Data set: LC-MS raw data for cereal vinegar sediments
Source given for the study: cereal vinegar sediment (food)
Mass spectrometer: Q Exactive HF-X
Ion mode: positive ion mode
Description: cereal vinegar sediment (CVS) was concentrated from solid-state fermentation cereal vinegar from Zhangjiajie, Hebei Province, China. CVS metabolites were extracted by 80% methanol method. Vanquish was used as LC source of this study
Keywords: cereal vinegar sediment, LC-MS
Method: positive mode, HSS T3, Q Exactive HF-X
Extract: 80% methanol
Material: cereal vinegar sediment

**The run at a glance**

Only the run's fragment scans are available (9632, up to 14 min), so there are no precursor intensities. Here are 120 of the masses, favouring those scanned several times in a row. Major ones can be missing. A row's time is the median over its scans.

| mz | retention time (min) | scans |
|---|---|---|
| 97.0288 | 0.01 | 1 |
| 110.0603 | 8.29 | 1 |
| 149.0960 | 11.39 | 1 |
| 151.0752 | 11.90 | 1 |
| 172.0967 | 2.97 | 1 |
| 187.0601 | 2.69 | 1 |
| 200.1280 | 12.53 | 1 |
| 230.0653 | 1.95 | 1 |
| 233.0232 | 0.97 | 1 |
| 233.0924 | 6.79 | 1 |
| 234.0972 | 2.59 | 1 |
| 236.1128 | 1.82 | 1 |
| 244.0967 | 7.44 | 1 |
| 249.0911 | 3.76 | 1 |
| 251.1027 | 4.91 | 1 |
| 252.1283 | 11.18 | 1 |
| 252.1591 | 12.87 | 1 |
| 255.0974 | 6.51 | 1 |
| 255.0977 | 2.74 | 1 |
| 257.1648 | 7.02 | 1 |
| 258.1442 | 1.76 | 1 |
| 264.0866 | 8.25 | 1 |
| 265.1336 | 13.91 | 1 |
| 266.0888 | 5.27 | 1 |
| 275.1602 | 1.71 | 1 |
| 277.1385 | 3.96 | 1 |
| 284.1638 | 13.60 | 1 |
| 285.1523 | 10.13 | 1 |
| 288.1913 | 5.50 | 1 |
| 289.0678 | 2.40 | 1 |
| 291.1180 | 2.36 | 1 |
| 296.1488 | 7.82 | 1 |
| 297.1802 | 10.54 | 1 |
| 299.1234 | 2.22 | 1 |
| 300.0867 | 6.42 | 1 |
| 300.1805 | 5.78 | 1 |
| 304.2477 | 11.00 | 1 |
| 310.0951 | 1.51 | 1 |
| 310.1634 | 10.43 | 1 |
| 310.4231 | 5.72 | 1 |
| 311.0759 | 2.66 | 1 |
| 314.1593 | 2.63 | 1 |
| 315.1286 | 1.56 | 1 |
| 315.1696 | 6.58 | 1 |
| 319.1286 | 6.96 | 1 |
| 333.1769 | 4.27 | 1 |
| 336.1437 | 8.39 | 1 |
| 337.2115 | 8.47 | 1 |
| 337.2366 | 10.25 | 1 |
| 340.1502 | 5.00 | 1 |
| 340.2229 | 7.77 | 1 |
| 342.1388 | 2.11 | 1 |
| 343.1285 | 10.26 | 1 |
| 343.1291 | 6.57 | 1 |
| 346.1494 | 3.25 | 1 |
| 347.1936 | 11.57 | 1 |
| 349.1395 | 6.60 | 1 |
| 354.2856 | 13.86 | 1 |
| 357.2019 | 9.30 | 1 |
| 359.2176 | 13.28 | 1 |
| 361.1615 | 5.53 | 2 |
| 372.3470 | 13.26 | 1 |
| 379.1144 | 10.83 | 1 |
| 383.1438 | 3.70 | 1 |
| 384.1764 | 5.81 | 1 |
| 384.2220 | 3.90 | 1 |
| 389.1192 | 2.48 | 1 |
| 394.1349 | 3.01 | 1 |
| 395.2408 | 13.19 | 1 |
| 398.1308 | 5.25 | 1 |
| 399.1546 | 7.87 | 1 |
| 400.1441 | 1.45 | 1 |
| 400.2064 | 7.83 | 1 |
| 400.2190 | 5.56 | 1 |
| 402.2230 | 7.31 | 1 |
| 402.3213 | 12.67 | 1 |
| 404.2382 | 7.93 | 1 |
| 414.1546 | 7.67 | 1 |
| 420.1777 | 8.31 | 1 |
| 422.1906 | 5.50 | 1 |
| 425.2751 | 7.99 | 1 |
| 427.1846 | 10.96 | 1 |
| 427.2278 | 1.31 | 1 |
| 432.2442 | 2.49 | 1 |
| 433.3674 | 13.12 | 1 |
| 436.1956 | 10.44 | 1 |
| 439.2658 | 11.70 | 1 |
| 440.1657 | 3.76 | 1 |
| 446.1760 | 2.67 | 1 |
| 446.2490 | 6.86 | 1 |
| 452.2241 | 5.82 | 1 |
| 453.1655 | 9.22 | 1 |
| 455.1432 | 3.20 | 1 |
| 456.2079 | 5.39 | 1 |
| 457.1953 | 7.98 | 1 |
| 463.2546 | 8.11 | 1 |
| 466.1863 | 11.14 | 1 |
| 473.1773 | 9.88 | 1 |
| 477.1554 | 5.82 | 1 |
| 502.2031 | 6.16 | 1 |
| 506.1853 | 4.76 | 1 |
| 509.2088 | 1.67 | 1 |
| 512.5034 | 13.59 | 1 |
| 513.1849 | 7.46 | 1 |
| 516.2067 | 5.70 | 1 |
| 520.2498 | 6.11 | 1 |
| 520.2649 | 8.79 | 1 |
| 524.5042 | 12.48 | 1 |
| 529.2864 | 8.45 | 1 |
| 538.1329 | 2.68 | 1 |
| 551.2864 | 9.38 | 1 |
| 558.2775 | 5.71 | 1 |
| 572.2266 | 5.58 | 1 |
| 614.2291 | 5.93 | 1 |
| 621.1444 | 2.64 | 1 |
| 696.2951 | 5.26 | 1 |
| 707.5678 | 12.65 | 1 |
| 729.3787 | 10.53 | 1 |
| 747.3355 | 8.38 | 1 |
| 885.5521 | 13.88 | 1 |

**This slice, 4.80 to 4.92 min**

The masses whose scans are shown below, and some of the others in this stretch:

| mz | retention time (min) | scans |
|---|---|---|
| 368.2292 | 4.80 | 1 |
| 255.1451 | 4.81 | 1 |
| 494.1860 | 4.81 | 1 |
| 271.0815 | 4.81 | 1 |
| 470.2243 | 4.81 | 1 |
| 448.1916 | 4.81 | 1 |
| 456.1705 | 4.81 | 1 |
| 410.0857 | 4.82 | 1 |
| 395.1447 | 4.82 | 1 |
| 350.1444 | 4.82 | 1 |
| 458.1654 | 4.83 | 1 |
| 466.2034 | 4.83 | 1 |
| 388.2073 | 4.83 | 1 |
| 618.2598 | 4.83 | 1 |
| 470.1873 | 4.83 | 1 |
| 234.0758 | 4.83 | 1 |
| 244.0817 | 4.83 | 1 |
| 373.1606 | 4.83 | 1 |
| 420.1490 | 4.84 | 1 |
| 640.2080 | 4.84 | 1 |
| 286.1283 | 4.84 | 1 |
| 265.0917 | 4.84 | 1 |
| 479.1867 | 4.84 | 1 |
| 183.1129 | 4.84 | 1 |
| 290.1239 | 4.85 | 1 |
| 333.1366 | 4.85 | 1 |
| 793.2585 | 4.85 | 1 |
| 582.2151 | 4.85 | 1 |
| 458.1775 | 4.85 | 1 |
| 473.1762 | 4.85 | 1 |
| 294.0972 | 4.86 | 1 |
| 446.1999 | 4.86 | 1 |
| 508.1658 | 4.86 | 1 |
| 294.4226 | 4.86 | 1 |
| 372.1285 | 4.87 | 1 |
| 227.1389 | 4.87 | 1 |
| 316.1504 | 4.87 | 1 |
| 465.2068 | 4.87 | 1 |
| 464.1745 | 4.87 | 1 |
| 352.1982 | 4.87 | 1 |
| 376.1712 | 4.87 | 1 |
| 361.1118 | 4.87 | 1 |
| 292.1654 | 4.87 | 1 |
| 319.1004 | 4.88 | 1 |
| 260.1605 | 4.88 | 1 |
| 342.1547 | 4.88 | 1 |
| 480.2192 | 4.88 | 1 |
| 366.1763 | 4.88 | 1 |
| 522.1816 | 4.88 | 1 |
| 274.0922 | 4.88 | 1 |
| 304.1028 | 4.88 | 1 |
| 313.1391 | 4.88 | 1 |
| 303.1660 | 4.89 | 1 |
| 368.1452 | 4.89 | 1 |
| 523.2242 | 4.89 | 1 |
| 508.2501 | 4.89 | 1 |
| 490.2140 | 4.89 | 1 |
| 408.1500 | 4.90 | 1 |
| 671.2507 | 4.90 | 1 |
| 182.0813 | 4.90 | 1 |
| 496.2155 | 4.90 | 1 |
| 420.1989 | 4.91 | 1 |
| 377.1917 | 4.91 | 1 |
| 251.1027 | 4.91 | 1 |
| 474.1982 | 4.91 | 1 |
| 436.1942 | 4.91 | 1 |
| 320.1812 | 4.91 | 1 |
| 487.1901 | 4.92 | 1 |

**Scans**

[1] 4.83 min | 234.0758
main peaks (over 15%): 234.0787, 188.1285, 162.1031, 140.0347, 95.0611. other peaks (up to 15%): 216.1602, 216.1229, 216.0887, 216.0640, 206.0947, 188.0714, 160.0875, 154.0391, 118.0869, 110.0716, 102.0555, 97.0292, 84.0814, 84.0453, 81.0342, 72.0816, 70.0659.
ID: Best ion formula, uncertain: C12H12NO4+. This ion alone may not settle the call. Some main peaks are unassigned, so the spectrum may be mixed.

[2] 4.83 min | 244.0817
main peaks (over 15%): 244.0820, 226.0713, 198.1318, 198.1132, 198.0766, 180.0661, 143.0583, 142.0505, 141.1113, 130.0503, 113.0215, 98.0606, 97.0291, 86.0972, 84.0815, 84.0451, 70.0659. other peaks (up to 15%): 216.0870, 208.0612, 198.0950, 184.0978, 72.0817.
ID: Composition C10H14NO6+; not identified further. Class: Carboxylic acids and derivatives.
Fragment ions: 70.0659 C4H8N+; 72.0817 C4H10N+; 84.0451 C4H6NO+; 84.0815 C5H10N+; 97.0291 C5H5O2+; 98.0606 C5H8NO+; 130.0503 C5H8NO3+; 142.0505 C6H8NO3+; 180.0661 C9H10NO3+ (CH2O2 + H2O lost); 198.0766 C9H12NO4+ (CH2O2 lost); 208.0612 C10H10NO4+ (2 H2O lost); 216.0870 C9H14NO5+ (CO lost); 226.0713 C10H12NO5+ (H2O lost); 244.0820 C10H14NO6+ precursor

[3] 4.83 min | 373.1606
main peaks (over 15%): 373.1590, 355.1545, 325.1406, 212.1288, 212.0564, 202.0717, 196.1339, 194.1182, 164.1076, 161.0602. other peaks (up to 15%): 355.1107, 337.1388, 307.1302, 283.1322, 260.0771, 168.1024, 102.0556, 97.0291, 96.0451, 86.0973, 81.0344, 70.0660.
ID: Formula candidates: C16H25N2O8+ 0.83. Under C16H25N2O8+: assigned ions: 325.1406 C15H21N2O6+, 307.1302 C15H19N2O5+, 260.0771 C10H14NO7+, 212.1288 C11H18NO3+, 212.0564 C9H10NO5+, 202.0717 C8H12NO5+, 196.1339 C11H18NO2+, 194.1182 C11H16NO2+, 168.1024 C9H14NO2+, 164.1076 C10H14NO+, 161.0602 C10H9O2+, 102.0556 C4H8NO2+, 97.0291 C5H5O2+, 96.0451 C5H6NO+, 86.0973 C5H12N+, 81.0344 C5H5O+, 70.0660 C4H8N+. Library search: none.

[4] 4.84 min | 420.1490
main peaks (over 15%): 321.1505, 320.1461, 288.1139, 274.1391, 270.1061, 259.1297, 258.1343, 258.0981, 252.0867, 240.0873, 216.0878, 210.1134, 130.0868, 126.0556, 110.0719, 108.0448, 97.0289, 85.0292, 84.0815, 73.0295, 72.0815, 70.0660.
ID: Best ion formula, uncertain: C17H26NO11+. This ion alone may not settle the call.
Fragment ions: 70.0660 C4H8N+; 72.0815 C4H10N+; 73.0295 C3H5O2+; 84.0815 C5H10N+; 85.0292 C4H5O2+; 97.0289 C5H5O2+; 108.0448 C6H6NO+; 126.0556 C6H8NO2+; 130.0868 C6H12NO2+; 210.1134 C11H16NO3+; 216.0878 C9H14NO5+; 240.0873 C11H14NO5+; 258.0981 C11H16NO6+; 258.1343 C12H20NO5+

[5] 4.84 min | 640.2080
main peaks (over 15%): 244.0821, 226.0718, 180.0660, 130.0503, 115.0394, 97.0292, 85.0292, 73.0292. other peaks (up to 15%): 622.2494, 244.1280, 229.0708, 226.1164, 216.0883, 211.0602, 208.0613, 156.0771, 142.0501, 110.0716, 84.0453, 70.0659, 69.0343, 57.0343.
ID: Fragments with one fitting formula: 156.0771 C6H10N3O2+, 142.0501 C6H8NO3+, 130.0503 C5H8NO3+, 115.0394 C5H7O3+, 110.0716 C5H8N3+, 97.0292 C5H5O2+, 85.0292 C4H5O2+, 84.0453 C4H6NO+, 73.0292 C3H5O2+, 70.0659 C4H8N+, 69.0343 C4H5O+. Formula candidates: C33H35N3NaO7S+ 0.10. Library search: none.

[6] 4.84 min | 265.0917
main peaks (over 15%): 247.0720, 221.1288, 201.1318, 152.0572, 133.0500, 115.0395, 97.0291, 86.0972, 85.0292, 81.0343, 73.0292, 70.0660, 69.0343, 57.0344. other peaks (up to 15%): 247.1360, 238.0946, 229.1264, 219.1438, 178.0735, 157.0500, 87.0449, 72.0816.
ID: Mass differences fit C5H8O4 to 133.0500, C6H12O6 to 85.0292. Fragments with one fitting formula: 133.0500 C5H9O4+, 115.0395 C5H7O3+, 97.0291 C5H5O2+, 87.0449 C4H7O2+, 86.0972 C5H12N+, 85.0292 C4H5O2+, 81.0343 C5H5O+, 73.0292 C3H5O2+, 72.0816 C4H10N+, 69.0343 C4H5O+. Often a marker: 86.0972 (leucine or isoleucine immonium); isomers are possible. No confident formula. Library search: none.

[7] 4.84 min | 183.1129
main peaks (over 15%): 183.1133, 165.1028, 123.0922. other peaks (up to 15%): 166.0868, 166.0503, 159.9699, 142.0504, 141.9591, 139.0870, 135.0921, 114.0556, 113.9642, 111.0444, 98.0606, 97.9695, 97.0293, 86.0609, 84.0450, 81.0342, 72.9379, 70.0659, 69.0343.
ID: Composition C9H15N2O2+; not identified further.
Fragment ions: 69.0343 C4H5O+; 70.0659 C4H8N+; 81.0342 C5H5O+; 114.0556 C5H8NO2+ (C4H7N lost); 123.0922 C7H11N2+ (C2H4O2 lost); 135.0921 C8H11N2+ (CH4O2 lost); 139.0870 C7H11N2O+ (C2H4O lost); 165.1028 C9H13N2O+ (H2O lost); 166.0868 C9H12NO2+ (NH3 lost); 183.1133 C9H15N2O2+ precursor

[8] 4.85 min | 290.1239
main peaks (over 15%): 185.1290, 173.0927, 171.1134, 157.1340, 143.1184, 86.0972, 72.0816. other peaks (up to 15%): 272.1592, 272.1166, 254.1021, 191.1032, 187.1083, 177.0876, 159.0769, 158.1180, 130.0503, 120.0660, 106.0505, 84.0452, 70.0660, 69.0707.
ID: Best ion formula, uncertain: C12H20NO7+. Some main peaks are unassigned, so the spectrum may be mixed.

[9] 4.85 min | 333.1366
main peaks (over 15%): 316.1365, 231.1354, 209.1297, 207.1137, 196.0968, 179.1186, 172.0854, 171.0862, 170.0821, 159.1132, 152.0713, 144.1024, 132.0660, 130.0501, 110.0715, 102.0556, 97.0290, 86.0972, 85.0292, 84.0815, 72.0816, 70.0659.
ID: Fragments with one fitting formula: 152.0713 C8H10NO2+, 132.0660 C5H10NO3+, 130.0501 C5H8NO3+, 110.0715 C5H8N3+, 102.0556 C4H8NO2+, 97.0290 C5H5O2+, 86.0972 C5H12N+, 85.0292 C4H5O2+, 84.0815 C5H10N+, 72.0816 C4H10N+, 70.0659 C4H8N+. Often a marker: 110.0715 (histidine immonium), 86.0972 (leucine or isoleucine immonium), 84.0815 (lysine or pipecolate immonium); isomers are possible. No confident formula. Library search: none.

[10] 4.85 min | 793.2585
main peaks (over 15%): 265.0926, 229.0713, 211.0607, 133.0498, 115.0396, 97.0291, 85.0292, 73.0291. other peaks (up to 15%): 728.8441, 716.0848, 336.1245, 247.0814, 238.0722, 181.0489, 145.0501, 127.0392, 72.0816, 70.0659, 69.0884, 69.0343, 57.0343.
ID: Fragments with one fitting formula: 145.0501 C6H9O4+, 127.0392 C6H7O3+, 115.0396 C5H7O3+, 97.0291 C5H5O2+, 85.0292 C4H5O2+, 73.0291 C3H5O2+, 72.0816 C4H10N+, 70.0659 C4H8N+, 69.0343 C4H5O+, 57.0343 C3H5O+. No confident formula. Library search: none.

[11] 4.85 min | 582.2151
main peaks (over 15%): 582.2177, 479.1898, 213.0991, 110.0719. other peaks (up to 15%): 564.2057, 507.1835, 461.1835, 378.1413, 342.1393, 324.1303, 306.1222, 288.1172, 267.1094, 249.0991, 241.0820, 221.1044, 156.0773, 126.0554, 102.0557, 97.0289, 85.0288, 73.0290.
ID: Best ion formula, uncertain: C23H32N7O11+.
Fragment ions: 73.0290 C3H5O2+; 97.0289 C5H5O2+; 102.0557 C4H8NO2+; 110.0719 C5H8N3+; 126.0554 C6H8NO2+; 156.0773 C6H10N3O2+; 213.0991 C8H13N4O3+; 221.1044 C10H13N4O2+; 249.0991 C11H13N4O3+; 288.1172 C6H18N5O8+; 324.1303 C12H22NO9+; 342.1393 C8H20N7O8+; 479.1898 C20H27N6O8+; 564.2057 C23H30N7O10+ (H2O lost); 582.2177 C23H32N7O11+ precursor

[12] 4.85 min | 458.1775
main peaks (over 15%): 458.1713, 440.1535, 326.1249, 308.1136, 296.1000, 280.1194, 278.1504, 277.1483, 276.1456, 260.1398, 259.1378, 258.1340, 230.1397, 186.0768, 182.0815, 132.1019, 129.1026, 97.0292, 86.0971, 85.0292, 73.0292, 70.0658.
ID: Fragments with one fitting formula: 129.1026 C6H13N2O+, 97.0292 C5H5O2+, 86.0971 C5H12N+, 85.0292 C4H5O2+, 73.0292 C3H5O2+, 70.0658 C4H8N+. Often a marker: 86.0971 (leucine or isoleucine immonium), 70.0658 (proline immonium); isomers are possible. Formula candidates: C20H32N3O5S2+ 0.16; C20H24N7O6+ 0.11. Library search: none.

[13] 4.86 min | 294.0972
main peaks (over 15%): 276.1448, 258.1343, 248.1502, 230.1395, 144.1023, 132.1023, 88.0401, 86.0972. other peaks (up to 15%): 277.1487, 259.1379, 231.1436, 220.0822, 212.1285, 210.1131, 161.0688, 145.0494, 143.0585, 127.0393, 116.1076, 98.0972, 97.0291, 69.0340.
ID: Best ion formula, uncertain: C14H16NO6+. This spectrum alone may not be enough to confirm it. Some main peaks are unassigned, so the spectrum may be mixed.

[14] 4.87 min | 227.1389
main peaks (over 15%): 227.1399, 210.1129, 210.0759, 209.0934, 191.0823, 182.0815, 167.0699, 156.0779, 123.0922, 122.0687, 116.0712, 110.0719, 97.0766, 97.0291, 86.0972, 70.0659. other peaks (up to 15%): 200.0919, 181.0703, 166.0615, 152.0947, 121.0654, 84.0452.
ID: Composition C11H19N2O3+; not identified further.
Fragment ions: 70.0659 C4H8N+; 84.0452 C4H6NO+; 86.0972 C5H12N+; 97.0291 C5H5O2+; 97.0766 C5H9N2+; 116.0712 C5H10NO2+; 121.0654 C8H9O+; 123.0922 C7H11N2+; 152.0947 C8H12N2O+•; 182.0815 C9H12NO3+ (C2H7N lost); 210.1129 C11H16NO3+ (NH3 lost); 227.1399 C11H19N2O3+ precursor

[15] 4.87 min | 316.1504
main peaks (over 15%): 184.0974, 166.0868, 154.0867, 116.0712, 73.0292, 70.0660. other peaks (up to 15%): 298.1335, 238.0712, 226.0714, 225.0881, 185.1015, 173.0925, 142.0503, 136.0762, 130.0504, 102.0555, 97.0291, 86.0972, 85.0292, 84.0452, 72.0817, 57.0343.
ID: Likely formula C13H21N3O6 ([M+H]+, ion C13H22N3O6+).
Fragment ions: 57.0343 C3H5O+; 70.0660 C4H8N+; 72.0817 C4H10N+; 73.0292 C3H5O2+; 84.0452 C4H6NO+; 85.0292 C4H5O2+; 86.0972 C5H12N+; 97.0291 C5H5O2+; 102.0555 C4H8NO2+; 116.0712 C5H10NO2+; 130.0504 C5H8NO3+; 136.0762 C8H10NO+; 142.0503 C6H8NO3+; 154.0867 C8H12NO2+; 166.0868 C9H12NO2+; 173.0925 C7H13N2O3+; 184.0974 C9H14NO3+; 225.0881 C10H13N2O4+ (C3H9NO2 lost); 226.0714 C10H12NO5+ (C3H10N2O lost); 238.0712 C11H12NO5+

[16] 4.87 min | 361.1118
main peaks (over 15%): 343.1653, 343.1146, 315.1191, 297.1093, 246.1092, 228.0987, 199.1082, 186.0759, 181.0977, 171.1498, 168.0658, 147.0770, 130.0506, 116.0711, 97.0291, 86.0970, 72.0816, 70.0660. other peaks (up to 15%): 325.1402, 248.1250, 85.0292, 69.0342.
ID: Fragments with one fitting formula: 147.0770 C5H11N2O3+, 130.0506 C5H8NO3+, 116.0711 C5H10NO2+, 97.0291 C5H5O2+, 86.0970 C5H12N+, 85.0292 C4H5O2+, 72.0816 C4H10N+, 70.0660 C4H8N+, 69.0342 C4H5O+. Often a marker: 86.0970 (leucine or isoleucine immonium), 70.0660 (proline immonium); isomers are possible. No confident formula. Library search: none.

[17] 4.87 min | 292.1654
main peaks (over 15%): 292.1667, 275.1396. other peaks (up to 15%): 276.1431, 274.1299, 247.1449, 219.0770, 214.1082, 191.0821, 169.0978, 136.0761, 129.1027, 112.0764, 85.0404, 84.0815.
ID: Composition C15H22N3O3+; not identified further. Class: Carboxylic acids and derivatives.
Fragment ions: 84.0815 C5H10N+; 85.0404 C3H5N2O+; 129.1027 C6H13N2O+; 136.0761 C8H10NO+; 247.1449 C14H19N2O2+ (CH3NO lost); 275.1396 C15H19N2O3+ (NH3 lost); 292.1667 C15H22N3O3+ precursor

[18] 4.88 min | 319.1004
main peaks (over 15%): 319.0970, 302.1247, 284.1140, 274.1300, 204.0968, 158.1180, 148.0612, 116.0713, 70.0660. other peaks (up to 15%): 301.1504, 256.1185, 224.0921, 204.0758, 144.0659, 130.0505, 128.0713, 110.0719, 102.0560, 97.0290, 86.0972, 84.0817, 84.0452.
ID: Fragments with one fitting formula: 148.0612 C5H10NO4+, 144.0659 C6H10NO3+, 130.0505 C5H8NO3+, 128.0713 C6H10NO2+, 116.0713 C5H10NO2+, 110.0719 C5H8N3+, 97.0290 C5H5O2+, 86.0972 C5H12N+, 84.0817 C5H10N+, 84.0452 C4H6NO+, 70.0660 C4H8N+. Often a marker: 110.0719 (histidine immonium), 86.0972 (leucine or isoleucine immonium), 84.0817 (lysine or pipecolate immonium); isomers are possible. No confident formula. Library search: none.

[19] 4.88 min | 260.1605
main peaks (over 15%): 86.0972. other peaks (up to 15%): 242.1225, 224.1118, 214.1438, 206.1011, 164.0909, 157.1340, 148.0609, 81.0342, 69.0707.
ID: Best ion formula, uncertain: C11H22N3O4+. Class: Carboxylic acids and derivatives.
Fragment ions: 86.0972 C5H12N+; 148.0609 C5H10NO4+

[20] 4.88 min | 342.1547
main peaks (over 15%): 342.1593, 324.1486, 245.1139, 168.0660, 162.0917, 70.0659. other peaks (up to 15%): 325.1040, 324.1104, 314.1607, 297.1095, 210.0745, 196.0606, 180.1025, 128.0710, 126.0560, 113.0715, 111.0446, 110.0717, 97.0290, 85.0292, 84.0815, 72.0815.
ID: Best ion formula, uncertain: C17H20N5O3+. This spectrum alone may not be enough to confirm it.
Fragment ions: 70.0659 C4H8N+; 72.0815 C4H10N+; 84.0815 C5H10N+; 85.0292 C4H5O2+; 97.0290 C5H5O2+; 110.0717 C5H8N3+; 111.0446 C6H7O2+; 113.0715 C5H9N2O+; 126.0560 C6H8NO2+; 128.0710 C6H10NO2+; 162.0917 C10H12NO+; 168.0660 C8H10NO3+; 180.1025 C10H14NO2+; 342.1593 C17H20N5O3+ precursor

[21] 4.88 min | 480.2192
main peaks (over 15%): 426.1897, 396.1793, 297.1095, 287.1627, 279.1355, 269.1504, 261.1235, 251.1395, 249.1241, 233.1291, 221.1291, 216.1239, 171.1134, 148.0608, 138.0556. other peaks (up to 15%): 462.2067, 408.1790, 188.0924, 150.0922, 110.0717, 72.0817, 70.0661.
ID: Mass differences fit 3 H2O to 426.1897. Fragments with one fitting formula: 171.1134 C8H15N2O2+, 150.0922 C9H12NO+, 138.0556 C7H8NO2+, 110.0717 C5H8N3+. No confident formula. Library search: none.

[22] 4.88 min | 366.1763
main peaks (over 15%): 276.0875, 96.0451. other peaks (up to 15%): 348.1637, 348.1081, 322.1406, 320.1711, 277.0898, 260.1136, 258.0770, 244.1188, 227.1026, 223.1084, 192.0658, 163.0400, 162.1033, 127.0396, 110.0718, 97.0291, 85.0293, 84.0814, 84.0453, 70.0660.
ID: Fragments with one fitting formula: 162.1033 C9H12N3+, 127.0396 C6H7O3+, 110.0718 C5H8N3+, 97.0291 C5H5O2+, 96.0451 C5H6NO+, 85.0293 C4H5O2+, 84.0814 C5H10N+, 84.0453 C4H6NO+. Formula candidates: C16H24N5O5+ 0.35. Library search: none.

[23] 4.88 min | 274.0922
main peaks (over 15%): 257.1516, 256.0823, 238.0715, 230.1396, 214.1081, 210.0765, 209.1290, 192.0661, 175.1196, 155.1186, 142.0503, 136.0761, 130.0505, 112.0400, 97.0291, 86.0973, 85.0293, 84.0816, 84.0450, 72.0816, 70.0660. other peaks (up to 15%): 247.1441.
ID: Best ion formula, uncertain: C11H16NO7+.
Fragment ions: 70.0660 C4H8N+; 72.0816 C4H10N+; 84.0450 C4H6NO+; 84.0816 C5H10N+; 85.0293 C4H5O2+; 86.0973 C5H12N+; 97.0291 C5H5O2+; 112.0400 C5H6NO2+; 130.0505 C5H8NO3+; 136.0761 C8H10NO+; 142.0503 C6H8NO3+; 192.0661 C10H10NO3+; 210.0765 C10H12NO4+ (CH2O2 + H2O lost); 238.0715 C11H12NO5+ (2 H2O lost); 256.0823 C11H14NO6+ (H2O lost)

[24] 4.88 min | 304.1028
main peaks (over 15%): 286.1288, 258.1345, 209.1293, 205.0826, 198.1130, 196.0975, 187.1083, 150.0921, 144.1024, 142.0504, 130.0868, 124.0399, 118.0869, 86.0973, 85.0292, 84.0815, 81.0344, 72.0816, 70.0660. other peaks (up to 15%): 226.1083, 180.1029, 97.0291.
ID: Likely formula C12H17NO8 ([M+H]+, ion C12H18NO8+).
Fragment ions: 70.0660 C4H8N+; 72.0816 C4H10N+; 81.0344 C5H5O+; 84.0815 C5H10N+; 85.0292 C4H5O2+; 86.0973 C5H12N+; 97.0291 C5H5O2+; 118.0869 C5H12NO2+; 124.0399 C6H6NO2+; 130.0868 C6H12NO2+; 142.0504 C6H8NO3+; 144.1024 C7H14NO2+; 150.0921 C9H12NO+; 180.1029 C10H14NO2+; 196.0975 C10H14NO3+; 198.1130 C10H16NO3+; 226.1083 C11H16NO4+ (CH2O4 lost)

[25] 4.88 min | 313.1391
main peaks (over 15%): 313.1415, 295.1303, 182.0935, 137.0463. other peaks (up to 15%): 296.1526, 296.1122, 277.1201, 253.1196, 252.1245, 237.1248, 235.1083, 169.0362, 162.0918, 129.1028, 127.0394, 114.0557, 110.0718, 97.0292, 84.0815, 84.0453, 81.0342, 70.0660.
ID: Best ion formula, uncertain: C14H21N2O6+. This ion alone may not settle the call.
Fragment ions: 70.0660 C4H8N+; 81.0342 C5H5O+; 84.0453 C4H6NO+; 84.0815 C5H10N+; 97.0292 C5H5O2+; 114.0557 C5H8NO2+; 127.0394 C6H7O3+; 129.1028 C6H13N2O+; 162.0918 C10H12NO+; 235.1083 C12H15N2O3+ (C2H6O3 lost); 237.1248 C12H17N2O3+ (C2H4O3 lost); 252.1245 C13H18NO4+ (CH3NO2 lost); 253.1196 C12H17N2O4+ (C2H4O2 lost); 277.1201 C14H17N2O4+ (2 H2O lost); 295.1303 C14H19N2O5+ (H2O lost); 313.1415 C14H21N2O6+ precursor

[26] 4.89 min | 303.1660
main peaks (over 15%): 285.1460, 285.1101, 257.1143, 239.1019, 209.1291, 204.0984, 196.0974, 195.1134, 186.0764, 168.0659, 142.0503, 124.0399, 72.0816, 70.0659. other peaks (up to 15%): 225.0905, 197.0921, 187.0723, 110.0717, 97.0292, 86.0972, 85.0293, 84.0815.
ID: Fragments with one fitting formula: 168.0659 C8H10NO3+, 142.0503 C6H8NO3+, 124.0399 C6H6NO2+, 110.0717 C5H8N3+, 97.0292 C5H5O2+, 86.0972 C5H12N+, 85.0293 C4H5O2+, 84.0815 C5H10N+, 72.0816 C4H10N+, 70.0659 C4H8N+. Often a marker: 70.0659 (proline immonium); isomers are possible. No confident formula. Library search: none.

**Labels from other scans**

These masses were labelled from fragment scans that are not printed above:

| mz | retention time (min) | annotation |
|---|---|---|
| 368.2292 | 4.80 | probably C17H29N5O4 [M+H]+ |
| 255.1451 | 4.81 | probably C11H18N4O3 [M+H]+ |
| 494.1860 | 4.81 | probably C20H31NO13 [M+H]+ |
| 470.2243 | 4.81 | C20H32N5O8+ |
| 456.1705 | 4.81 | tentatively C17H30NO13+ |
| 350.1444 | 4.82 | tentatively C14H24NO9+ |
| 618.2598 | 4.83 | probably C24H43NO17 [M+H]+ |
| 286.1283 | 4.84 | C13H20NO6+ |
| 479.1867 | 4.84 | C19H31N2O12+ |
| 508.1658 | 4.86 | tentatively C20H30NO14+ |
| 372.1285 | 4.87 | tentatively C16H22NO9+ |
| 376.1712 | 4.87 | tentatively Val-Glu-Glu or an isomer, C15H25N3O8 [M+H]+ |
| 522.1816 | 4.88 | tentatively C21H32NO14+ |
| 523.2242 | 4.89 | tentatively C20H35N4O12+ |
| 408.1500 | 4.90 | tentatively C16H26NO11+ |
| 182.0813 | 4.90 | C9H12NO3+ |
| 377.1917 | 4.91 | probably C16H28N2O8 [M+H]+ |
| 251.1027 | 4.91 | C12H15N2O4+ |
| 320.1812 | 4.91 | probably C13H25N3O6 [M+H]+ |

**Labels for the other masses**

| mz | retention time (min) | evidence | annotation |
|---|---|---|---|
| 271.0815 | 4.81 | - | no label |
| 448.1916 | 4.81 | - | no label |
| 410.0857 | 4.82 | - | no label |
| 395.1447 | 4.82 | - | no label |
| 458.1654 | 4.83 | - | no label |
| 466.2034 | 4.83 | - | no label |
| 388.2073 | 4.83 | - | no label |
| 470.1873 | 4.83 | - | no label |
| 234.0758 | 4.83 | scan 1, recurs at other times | tentatively C12H12NO4+ (the spectrum may be mixed) (perhaps background, or a peak's tail) |
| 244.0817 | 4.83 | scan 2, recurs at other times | C10H14NO6+ (perhaps background, or a peak's tail) |
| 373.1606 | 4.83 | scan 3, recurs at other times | no label (perhaps background, or a peak's tail) |
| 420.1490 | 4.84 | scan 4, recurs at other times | tentatively C17H26NO11+ (perhaps background, or a peak's tail) |
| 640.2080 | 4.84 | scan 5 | no label |
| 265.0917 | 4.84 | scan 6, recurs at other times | no label (perhaps background, or a peak's tail) |
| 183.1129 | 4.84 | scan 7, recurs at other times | C9H15N2O2+ (perhaps background, or a peak's tail) |
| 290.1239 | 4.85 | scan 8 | tentatively C12H20NO7+ (the spectrum may be mixed) |
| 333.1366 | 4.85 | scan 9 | no label |
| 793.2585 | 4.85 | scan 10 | no label |
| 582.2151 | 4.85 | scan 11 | tentatively C23H32N7O11+ |
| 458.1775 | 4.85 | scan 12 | no label |
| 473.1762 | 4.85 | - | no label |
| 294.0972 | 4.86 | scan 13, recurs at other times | tentatively C14H16NO6+ (the spectrum may be mixed) (perhaps background, or a peak's tail) |
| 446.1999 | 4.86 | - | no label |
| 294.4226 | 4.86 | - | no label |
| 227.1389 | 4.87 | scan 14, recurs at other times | C11H19N2O3+ (perhaps background, or a peak's tail) |
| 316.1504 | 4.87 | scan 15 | probably C13H21N3O6 [M+H]+ |
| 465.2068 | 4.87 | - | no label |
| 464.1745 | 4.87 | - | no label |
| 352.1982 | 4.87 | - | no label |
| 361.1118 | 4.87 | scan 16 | no label |
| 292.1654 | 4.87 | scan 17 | C15H22N3O3+ |
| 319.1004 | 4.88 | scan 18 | no label |
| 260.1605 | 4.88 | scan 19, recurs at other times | tentatively C11H22N3O4+ (perhaps background, or a peak's tail) |
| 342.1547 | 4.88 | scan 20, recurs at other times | tentatively C17H20N5O3+ (perhaps background, or a peak's tail) |
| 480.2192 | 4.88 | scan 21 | no label |
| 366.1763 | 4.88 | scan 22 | no label |
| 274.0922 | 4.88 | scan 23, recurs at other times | tentatively C11H16NO7+ (perhaps background, or a peak's tail) |
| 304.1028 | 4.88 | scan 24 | probably C12H17NO8 [M+H]+ |
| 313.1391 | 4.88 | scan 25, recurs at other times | tentatively C14H21N2O6+ (perhaps background, or a peak's tail) |
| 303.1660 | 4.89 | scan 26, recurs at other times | no label (perhaps background, or a peak's tail) |
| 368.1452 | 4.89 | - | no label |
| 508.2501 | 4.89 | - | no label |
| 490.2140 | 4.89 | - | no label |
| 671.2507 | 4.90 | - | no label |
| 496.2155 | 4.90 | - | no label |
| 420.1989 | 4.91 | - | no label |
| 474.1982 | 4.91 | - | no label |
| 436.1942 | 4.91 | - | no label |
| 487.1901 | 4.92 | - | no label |